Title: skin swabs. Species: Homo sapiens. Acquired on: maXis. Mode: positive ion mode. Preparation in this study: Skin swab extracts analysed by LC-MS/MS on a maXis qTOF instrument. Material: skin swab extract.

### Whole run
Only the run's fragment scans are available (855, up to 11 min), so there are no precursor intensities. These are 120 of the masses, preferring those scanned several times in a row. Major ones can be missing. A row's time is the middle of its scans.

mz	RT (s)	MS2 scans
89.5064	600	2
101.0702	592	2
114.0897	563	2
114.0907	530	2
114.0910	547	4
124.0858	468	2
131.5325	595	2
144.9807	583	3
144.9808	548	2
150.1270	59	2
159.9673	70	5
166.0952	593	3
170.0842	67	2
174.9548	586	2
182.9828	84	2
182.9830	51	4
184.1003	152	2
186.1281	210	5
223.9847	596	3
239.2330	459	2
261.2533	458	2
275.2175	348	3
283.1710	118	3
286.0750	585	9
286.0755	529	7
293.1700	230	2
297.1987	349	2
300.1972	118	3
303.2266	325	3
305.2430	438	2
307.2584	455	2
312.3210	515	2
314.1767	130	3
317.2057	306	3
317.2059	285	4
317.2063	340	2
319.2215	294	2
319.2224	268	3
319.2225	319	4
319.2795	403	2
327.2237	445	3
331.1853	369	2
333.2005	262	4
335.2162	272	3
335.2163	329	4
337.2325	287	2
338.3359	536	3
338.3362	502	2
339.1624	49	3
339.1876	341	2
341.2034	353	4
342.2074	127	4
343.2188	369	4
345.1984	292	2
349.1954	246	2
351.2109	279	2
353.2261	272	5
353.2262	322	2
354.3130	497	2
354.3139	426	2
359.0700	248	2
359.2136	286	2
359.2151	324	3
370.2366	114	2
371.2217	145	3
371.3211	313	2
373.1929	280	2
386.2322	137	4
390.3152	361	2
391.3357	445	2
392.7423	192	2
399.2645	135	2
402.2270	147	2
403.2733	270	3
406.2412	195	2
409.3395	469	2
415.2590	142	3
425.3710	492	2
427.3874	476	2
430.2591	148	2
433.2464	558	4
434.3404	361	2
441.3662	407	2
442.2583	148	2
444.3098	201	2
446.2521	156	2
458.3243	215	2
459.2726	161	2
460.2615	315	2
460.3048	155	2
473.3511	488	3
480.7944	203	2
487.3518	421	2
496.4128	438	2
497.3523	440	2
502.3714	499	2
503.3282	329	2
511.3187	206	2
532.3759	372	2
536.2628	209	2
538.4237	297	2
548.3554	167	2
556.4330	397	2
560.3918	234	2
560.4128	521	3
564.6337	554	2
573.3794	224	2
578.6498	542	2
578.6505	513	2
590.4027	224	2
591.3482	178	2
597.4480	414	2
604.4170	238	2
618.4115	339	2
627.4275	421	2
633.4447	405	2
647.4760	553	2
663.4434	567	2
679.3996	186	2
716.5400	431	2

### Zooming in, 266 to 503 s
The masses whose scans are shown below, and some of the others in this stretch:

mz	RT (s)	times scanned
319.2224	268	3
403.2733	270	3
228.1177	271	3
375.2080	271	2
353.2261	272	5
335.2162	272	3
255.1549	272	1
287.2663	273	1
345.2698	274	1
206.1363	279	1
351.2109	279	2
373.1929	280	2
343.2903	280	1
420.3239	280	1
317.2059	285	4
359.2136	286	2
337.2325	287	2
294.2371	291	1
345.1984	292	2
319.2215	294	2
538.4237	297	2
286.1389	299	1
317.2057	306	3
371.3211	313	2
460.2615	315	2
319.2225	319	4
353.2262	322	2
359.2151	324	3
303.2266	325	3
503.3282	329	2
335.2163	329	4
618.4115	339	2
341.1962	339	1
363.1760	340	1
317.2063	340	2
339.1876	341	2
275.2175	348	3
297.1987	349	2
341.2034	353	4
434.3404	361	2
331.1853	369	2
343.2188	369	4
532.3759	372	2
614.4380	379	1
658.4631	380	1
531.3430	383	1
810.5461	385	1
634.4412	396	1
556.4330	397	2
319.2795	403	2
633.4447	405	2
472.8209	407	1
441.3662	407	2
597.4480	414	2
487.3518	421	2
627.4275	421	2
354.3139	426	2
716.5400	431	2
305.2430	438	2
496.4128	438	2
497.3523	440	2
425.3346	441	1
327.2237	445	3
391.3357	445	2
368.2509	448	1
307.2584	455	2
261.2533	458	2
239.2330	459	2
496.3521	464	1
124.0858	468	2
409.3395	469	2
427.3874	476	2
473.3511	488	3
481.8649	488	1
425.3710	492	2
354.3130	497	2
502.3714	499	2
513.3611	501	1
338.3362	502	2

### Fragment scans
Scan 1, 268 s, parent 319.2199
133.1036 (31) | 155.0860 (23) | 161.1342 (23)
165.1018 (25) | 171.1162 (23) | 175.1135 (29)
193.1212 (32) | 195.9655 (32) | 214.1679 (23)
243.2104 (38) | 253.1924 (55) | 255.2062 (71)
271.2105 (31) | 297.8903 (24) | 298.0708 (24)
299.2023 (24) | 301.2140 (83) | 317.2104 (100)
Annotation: Ion formula probably C20H29O3+. The selected precursor is its M+2 isotope peak.

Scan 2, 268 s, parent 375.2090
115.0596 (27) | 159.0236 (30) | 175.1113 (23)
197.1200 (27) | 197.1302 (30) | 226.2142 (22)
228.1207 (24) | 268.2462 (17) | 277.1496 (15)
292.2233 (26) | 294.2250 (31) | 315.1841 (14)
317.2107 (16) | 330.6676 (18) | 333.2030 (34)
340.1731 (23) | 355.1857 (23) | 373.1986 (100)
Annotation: Ion formula probably C20H32NaO5+. This ion alone may not settle the call.

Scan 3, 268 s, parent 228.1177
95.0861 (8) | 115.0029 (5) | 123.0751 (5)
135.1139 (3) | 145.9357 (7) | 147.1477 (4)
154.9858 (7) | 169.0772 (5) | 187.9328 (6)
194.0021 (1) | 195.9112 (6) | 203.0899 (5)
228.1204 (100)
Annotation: Composition C9H19NNaO4+; not identified further. This ion alone may not settle the call.

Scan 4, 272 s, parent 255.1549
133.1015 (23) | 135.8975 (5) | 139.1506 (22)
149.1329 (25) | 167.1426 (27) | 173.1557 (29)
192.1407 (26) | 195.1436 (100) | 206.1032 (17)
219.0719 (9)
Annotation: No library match. No formula scored well. Fragments with one fitting formula: 149.1329 C11H17+, 133.1015 C10H13+.

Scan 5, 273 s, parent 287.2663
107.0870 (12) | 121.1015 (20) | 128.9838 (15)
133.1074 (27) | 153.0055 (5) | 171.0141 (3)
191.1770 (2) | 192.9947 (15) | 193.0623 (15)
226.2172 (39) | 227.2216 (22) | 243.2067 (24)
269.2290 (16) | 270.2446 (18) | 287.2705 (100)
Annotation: Ion formula probably C16H35N2O2+. A better scan would help confirm this. (p = 0.77).
Peaks:
  m/z 287.2705 C16H35N2O2+ (precursor)
  m/z 270.2446 C16H32NO2+ loss of NH3
  m/z 243.2067 C13H27N2O2+ loss of C3H8
  m/z 226.2172 C14H28NO+ loss of C2H7NO
  m/z 121.1015 C9H13+
  m/z 107.0870 C8H11+
Chance of each structure for C16H34N2O2 [M+H]+:
  N-[2-(2-aminoethoxy)ethyl]dodecanamide, CCCCCCCCCCCC(=O)NCCOCCN, p=8%
  6-amino-N-hexyl-N-(2-hydroxyethyl)-4,4-dimethylhexanamide, CCCCCCN(CCO)C(=O)CCC(C)(C)CCN, p=3%
  not listed, p=89%

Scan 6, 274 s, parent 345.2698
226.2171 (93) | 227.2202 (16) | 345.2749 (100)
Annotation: Likely CCCCCCCCCCCC(=O)NCCN(CCO)CC(=O)O or a close isomer (C18H36N2O4, [M+H]+). (p = 0.70). Likely class: Carboxylic acids and derivatives.
Peaks:
  m/z 345.2749 C18H37N2O4+ (precursor)
  m/z 226.2171 C14H28NO+

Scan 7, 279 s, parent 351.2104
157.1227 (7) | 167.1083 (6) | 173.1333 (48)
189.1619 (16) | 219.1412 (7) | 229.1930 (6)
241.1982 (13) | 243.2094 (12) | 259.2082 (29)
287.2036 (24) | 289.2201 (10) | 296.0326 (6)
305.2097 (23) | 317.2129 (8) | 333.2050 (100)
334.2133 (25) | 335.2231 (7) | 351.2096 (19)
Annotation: Ion formula probably C20H29O5+. The selected precursor is its M+2 isotope peak. (p = 0.65)

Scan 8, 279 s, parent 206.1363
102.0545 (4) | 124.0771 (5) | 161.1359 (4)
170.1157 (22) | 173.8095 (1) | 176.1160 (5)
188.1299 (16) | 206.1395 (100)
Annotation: [M+H]+ of C9H19NO4, probably Dexpanthenol, CC(C)(CO)C(O)C(=O)NCCCO. (p = 0.89). Likely class: Fatty Acyls.
Peaks:
  m/z 206.1395 C9H20NO4+ (precursor)
  m/z 188.1299 C9H18NO3+ loss of H2O
  m/z 170.1157 C9H16NO2+ loss of 2 H2O
  m/z 124.0771 C7H10NO+
  m/z 102.0545 C4H8NO2+
Chance of each structure for C9H19NO4 [M+H]+:
  Dexpanthenol, CC(C)(CO)C(O)C(=O)NCCCO, p=89%
  not listed, p=11%

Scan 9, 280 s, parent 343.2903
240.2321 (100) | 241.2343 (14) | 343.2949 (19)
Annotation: Ion formula probably C19H39N2O3+. (p = 0.79).
Peaks:
  m/z 343.2949 C19H39N2O3+ (precursor)
  m/z 240.2321 C15H30NO+

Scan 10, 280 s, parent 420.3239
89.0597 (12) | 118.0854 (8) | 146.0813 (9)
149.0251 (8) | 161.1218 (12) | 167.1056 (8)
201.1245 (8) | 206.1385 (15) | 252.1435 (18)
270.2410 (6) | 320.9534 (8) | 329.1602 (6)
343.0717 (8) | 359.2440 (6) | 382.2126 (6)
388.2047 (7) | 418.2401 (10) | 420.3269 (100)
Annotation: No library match. No formula scored well. Fragments with one fitting formula: 118.0854 C5H12NO2+, 89.0597 C4H9O2+. Often a marker: 89.0597 (polyethylene glycol unit); isomers are possible.

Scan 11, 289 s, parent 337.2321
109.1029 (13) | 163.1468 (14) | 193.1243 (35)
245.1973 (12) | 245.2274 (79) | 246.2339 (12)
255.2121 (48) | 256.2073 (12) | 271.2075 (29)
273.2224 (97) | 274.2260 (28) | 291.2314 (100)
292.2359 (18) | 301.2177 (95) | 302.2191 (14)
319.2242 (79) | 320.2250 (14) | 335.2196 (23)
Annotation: Ion formula probably C20H33O4+. (p = 0.80).
Peaks:
  m/z 319.2242 C20H31O3+ loss of H2O
  m/z 301.2177 C20H29O2+ loss of 2 H2O
  m/z 291.2314 C19H31O2+ loss of CH2O2
  m/z 273.2224 C19H29O+ loss of CH2O2 + H2O
  m/z 271.2075 C19H27O+
  m/z 255.2121 C19H27+
  m/z 245.2274 C18H29+ loss of C2H4O4
  m/z 193.1243 C12H17O2+
  m/z 163.1468 C12H19+
  m/z 109.1029 C8H13+

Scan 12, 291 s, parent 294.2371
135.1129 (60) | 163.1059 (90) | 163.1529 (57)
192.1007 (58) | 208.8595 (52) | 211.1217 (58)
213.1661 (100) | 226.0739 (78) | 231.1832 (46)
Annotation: Ion formula probably C16H33NNaO2+. This ion alone may not settle the call.

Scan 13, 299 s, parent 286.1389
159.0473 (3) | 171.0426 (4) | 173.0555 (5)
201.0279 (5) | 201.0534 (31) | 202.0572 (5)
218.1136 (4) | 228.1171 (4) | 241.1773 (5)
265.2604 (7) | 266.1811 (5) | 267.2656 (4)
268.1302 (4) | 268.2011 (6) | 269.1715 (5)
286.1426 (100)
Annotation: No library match. Tentative formulas, best first: C12H20N3O5+ 0.19. Neutral losses: H2O to 268.1302.

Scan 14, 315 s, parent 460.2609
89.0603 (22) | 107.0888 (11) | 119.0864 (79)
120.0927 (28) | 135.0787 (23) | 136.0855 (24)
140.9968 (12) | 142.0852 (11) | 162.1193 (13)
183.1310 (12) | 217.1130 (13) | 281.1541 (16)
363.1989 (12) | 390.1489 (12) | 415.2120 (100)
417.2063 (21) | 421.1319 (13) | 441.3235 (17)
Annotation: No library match. No formula scored well. Fragments with one fitting formula: 89.0603 C4H9O2+. Often a marker: 89.0603 (polyethylene glycol unit); isomers are possible.

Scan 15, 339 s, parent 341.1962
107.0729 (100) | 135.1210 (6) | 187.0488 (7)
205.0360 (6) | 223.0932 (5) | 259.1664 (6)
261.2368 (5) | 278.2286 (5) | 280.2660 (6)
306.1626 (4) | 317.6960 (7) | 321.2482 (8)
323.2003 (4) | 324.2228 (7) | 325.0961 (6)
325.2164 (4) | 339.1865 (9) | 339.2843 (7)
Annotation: Ion formula probably C15H33O6S+. A better scan would help confirm this. Much of the strong signal is not assigned to this ion.

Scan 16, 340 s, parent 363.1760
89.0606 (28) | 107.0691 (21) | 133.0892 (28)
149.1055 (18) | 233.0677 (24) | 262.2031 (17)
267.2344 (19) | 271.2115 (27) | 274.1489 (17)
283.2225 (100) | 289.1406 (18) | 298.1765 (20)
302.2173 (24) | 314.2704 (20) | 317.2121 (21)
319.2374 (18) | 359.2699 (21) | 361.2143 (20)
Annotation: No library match. No formula scored well. Fragments with one fitting formula: 107.0691 C4H11O3+, 89.0606 C4H9O2+. Often a marker: 89.0606 (polyethylene glycol unit); isomers are possible.

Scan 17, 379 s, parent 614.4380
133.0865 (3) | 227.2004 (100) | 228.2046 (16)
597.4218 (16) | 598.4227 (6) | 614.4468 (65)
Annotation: Likely CCCCCCCCCCCC(=O)OCCOCCOCCOCCOCCOCCOCCOCCOCCO or a close isomer (C30H60O11, [M+NH4]+). (p = 0.70). Likely class: Fatty Acyls.
Peaks:
  m/z 614.4468 C30H64NO11+ (precursor)
  m/z 597.4218 C30H61O11+ loss of NH3
  m/z 227.2004 C14H27O2+

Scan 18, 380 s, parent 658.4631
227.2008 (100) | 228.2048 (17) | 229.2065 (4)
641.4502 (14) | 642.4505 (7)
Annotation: Likely CCCCCCCCCCCC(=O)OCCOCCOCCOCCOCCOCCOCCOCCOCCOCCO or a close isomer (C32H64O12, [M+NH4]+). (p = 0.72). Likely class: Fatty Acyls.
Peaks:
  m/z 641.4502 C32H65O12+ loss of NH3
  m/z 227.2008 C14H27O2+

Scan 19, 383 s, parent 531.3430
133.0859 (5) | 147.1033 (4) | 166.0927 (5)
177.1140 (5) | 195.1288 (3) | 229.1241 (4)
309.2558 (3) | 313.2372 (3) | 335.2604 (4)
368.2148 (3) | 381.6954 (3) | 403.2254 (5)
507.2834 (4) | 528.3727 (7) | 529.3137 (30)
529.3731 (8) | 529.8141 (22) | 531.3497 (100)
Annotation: Ion formula probably C26H52NaO9+. This ion alone may not settle the call.

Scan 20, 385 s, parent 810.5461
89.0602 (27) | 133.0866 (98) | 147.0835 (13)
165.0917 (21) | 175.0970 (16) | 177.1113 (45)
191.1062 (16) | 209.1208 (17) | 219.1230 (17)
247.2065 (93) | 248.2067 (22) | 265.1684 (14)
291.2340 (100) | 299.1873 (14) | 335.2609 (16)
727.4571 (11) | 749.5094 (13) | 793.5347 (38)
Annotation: Ion formula probably C41H80NO14+. A better scan would help confirm this. (p = 0.67).
Peaks:
  m/z 793.5347 C41H77O14+ loss of NH3
  m/z 749.5094 C39H73O13+ loss of C2H7NO
  m/z 291.2340 C19H31O2+
  m/z 247.2065 C17H27O+
  m/z 219.1230 C10H19O5+
  m/z 191.1062 C12H15O2+
  m/z 177.1113 C8H17O4+
  m/z 175.0970 C8H15O4+
  m/z 165.0917 C10H13O2+
  m/z 133.0866 C6H13O3+
  m/z 89.0602 C4H9O2+
Chance of each structure for C41H76O14 [M+NH4]+:
  CCCCCCCCCc1ccc(OCCOCCOCCOCCOCCOCCOCCOCCOCCOCCOCCOCCOCCO)cc1, p=30%
  not listed, p=70%

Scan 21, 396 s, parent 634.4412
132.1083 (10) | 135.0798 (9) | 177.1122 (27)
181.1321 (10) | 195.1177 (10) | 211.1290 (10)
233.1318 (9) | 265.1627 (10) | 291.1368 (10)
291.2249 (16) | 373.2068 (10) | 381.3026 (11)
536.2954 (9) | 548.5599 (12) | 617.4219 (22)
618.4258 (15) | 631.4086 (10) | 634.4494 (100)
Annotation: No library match. No formula scored well.

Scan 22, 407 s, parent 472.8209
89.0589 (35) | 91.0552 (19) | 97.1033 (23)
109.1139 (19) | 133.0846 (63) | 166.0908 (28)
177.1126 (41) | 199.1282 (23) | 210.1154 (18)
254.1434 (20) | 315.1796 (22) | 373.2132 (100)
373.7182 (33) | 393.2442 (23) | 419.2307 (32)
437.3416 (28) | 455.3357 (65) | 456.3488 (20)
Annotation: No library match. No formula scored well. Fragments with one fitting formula: 89.0589 C4H9O2+. Often a marker: 89.0589 (polyethylene glycol unit); isomers are possible.

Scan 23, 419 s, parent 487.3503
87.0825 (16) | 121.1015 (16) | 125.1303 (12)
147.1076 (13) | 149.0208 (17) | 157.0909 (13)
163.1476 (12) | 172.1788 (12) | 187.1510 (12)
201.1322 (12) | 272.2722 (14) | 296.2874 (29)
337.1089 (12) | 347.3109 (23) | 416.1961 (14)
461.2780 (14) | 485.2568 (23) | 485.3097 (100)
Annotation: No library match. No formula scored well. Fragments with one fitting formula: 172.1788 C9H22N3+, 121.1015 C9H13+.

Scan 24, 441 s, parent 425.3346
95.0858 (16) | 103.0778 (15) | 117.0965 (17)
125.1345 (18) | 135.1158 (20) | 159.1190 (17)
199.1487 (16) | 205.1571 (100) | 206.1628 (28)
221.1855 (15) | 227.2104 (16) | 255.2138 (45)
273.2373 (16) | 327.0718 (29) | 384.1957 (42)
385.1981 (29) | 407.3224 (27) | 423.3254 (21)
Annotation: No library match. No formula scored well. Neutral losses: H2O to 407.3224.

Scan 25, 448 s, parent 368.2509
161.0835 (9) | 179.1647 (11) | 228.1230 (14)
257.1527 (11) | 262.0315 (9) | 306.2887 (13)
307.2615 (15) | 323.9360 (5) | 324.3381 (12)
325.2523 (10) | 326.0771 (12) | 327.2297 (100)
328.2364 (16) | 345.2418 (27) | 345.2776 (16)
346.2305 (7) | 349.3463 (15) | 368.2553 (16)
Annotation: Ion formula probably C22H35NNaO2+. This ion alone may not settle the call. (p = 0.61).
Peaks:
  m/z 368.2553 C22H35NNaO2+ (precursor)
  m/z 325.2523 C21H34NaO+ loss of HNCO

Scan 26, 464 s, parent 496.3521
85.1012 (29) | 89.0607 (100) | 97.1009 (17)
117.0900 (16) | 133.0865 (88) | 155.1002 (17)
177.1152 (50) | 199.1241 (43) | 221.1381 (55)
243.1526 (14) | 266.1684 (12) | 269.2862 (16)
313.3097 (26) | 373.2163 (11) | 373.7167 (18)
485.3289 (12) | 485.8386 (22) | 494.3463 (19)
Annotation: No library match. No formula scored well. Fragments with one fitting formula: 97.1009 C7H13+, 89.0607 C4H9O2+, 85.1012 C6H13+. Often a marker: 89.0607 (polyethylene glycol unit); isomers are possible.

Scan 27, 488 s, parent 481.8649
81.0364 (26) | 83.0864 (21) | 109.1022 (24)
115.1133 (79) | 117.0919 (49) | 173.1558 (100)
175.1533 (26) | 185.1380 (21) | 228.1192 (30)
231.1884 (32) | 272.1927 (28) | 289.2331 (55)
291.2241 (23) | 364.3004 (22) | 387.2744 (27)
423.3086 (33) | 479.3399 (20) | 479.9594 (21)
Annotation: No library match. No formula scored well. Fragments with one fitting formula: 115.1133 C7H15O+, 109.1022 C8H13+, 83.0864 C6H11+.

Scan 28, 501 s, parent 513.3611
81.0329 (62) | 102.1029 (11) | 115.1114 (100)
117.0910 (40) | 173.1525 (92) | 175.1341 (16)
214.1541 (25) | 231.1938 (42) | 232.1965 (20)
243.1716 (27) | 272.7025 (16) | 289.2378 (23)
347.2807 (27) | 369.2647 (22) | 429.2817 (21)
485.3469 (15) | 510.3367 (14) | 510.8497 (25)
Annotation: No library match. Tentative formulas, best first: C32H49O5+ 0.09. Fragments with one fitting formula: 102.1029 C4H12N3+.

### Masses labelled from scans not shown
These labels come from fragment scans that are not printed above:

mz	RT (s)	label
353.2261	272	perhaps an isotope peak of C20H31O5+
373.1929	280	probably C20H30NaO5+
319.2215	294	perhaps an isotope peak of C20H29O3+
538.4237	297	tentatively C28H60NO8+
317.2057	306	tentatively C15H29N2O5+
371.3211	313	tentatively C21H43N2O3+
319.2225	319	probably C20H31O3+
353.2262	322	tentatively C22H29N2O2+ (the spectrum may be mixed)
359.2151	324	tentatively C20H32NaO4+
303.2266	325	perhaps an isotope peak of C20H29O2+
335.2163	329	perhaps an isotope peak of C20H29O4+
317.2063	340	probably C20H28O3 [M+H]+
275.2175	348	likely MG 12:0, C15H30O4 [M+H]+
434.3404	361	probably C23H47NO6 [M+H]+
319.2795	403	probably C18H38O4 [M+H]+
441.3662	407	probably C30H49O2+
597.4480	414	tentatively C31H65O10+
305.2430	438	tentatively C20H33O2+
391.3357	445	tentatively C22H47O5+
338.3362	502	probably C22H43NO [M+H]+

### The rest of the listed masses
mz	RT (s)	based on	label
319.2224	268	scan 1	perhaps an isotope peak of C20H29O3+
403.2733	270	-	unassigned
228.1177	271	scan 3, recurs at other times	probably C9H19NNaO4+ (perhaps background, or a peak's tail)
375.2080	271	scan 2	tentatively C20H32NaO5+
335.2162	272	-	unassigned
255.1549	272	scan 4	unassigned
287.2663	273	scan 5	tentatively C16H35N2O2+
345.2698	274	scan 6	likely CCCCCCCCCCCC(=O)NCCN(CCO)CC(=O)O or an isomer, C18H36N2O4 [M+H]+, usually a lab contaminant
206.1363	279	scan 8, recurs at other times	likely Dexpanthenol, C9H19NO4 [M+H]+ (perhaps background, or a peak's tail)
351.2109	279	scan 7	perhaps an isotope peak of C20H29O5+
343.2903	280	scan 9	tentatively C19H39N2O3+
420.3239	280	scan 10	unassigned
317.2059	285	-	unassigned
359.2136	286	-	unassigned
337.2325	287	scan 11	tentatively C20H33O4+
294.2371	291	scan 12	tentatively C16H33NNaO2+
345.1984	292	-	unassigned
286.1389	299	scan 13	unassigned
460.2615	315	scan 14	unassigned
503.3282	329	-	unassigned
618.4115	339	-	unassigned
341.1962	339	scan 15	tentatively C15H33O6S+ (the spectrum may be mixed)
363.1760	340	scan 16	unassigned
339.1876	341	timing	probably [M+Na]+ of the molecule that gives 317.2063 (C20H28O3)
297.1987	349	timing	probably [M+Na]+ of the molecule that gives 275.2175 (likely MG 12:0)
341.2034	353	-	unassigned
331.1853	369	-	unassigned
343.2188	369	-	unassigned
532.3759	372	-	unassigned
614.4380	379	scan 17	likely CCCCCCCCCCCC(=O)OCCOCCOCCOCCOCCOCCOCCOCCOCCO or an isomer, C30H60O11 [M+NH4]+, usually a lab contaminant
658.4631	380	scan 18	likely CCCCCCCCCCCC(=O)OCCOCCOCCOCCOCCOCCOCCOCCOCCOCCO or an isomer, C32H64O12 [M+NH4]+, usually a lab contaminant
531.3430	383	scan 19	tentatively C26H52NaO9+
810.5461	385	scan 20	tentatively C41H80NO14+
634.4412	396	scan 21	unassigned
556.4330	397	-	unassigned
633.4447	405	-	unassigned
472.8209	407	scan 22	unassigned
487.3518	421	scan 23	unassigned
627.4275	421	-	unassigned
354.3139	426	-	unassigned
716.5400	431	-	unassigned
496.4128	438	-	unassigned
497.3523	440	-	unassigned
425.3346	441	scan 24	unassigned
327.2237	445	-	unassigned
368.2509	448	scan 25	tentatively C22H35NNaO2+
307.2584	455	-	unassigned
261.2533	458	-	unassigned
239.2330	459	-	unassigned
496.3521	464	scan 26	unassigned
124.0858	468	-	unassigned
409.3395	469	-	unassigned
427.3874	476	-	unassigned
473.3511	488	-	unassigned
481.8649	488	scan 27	unassigned
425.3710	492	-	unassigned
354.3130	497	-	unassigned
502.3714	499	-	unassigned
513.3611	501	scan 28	unassigned

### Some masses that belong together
- At 340 s, 2 masses probably come from one molecule, C20H28O3: 317.2063 [M+H]+ and 339.1876 [M+Na]+.
- At 348 s, 2 masses probably come from one molecule, likely MG 12:0 (C15H30O4): 275.2175 [M+H]+ and 297.1987 [M+Na]+.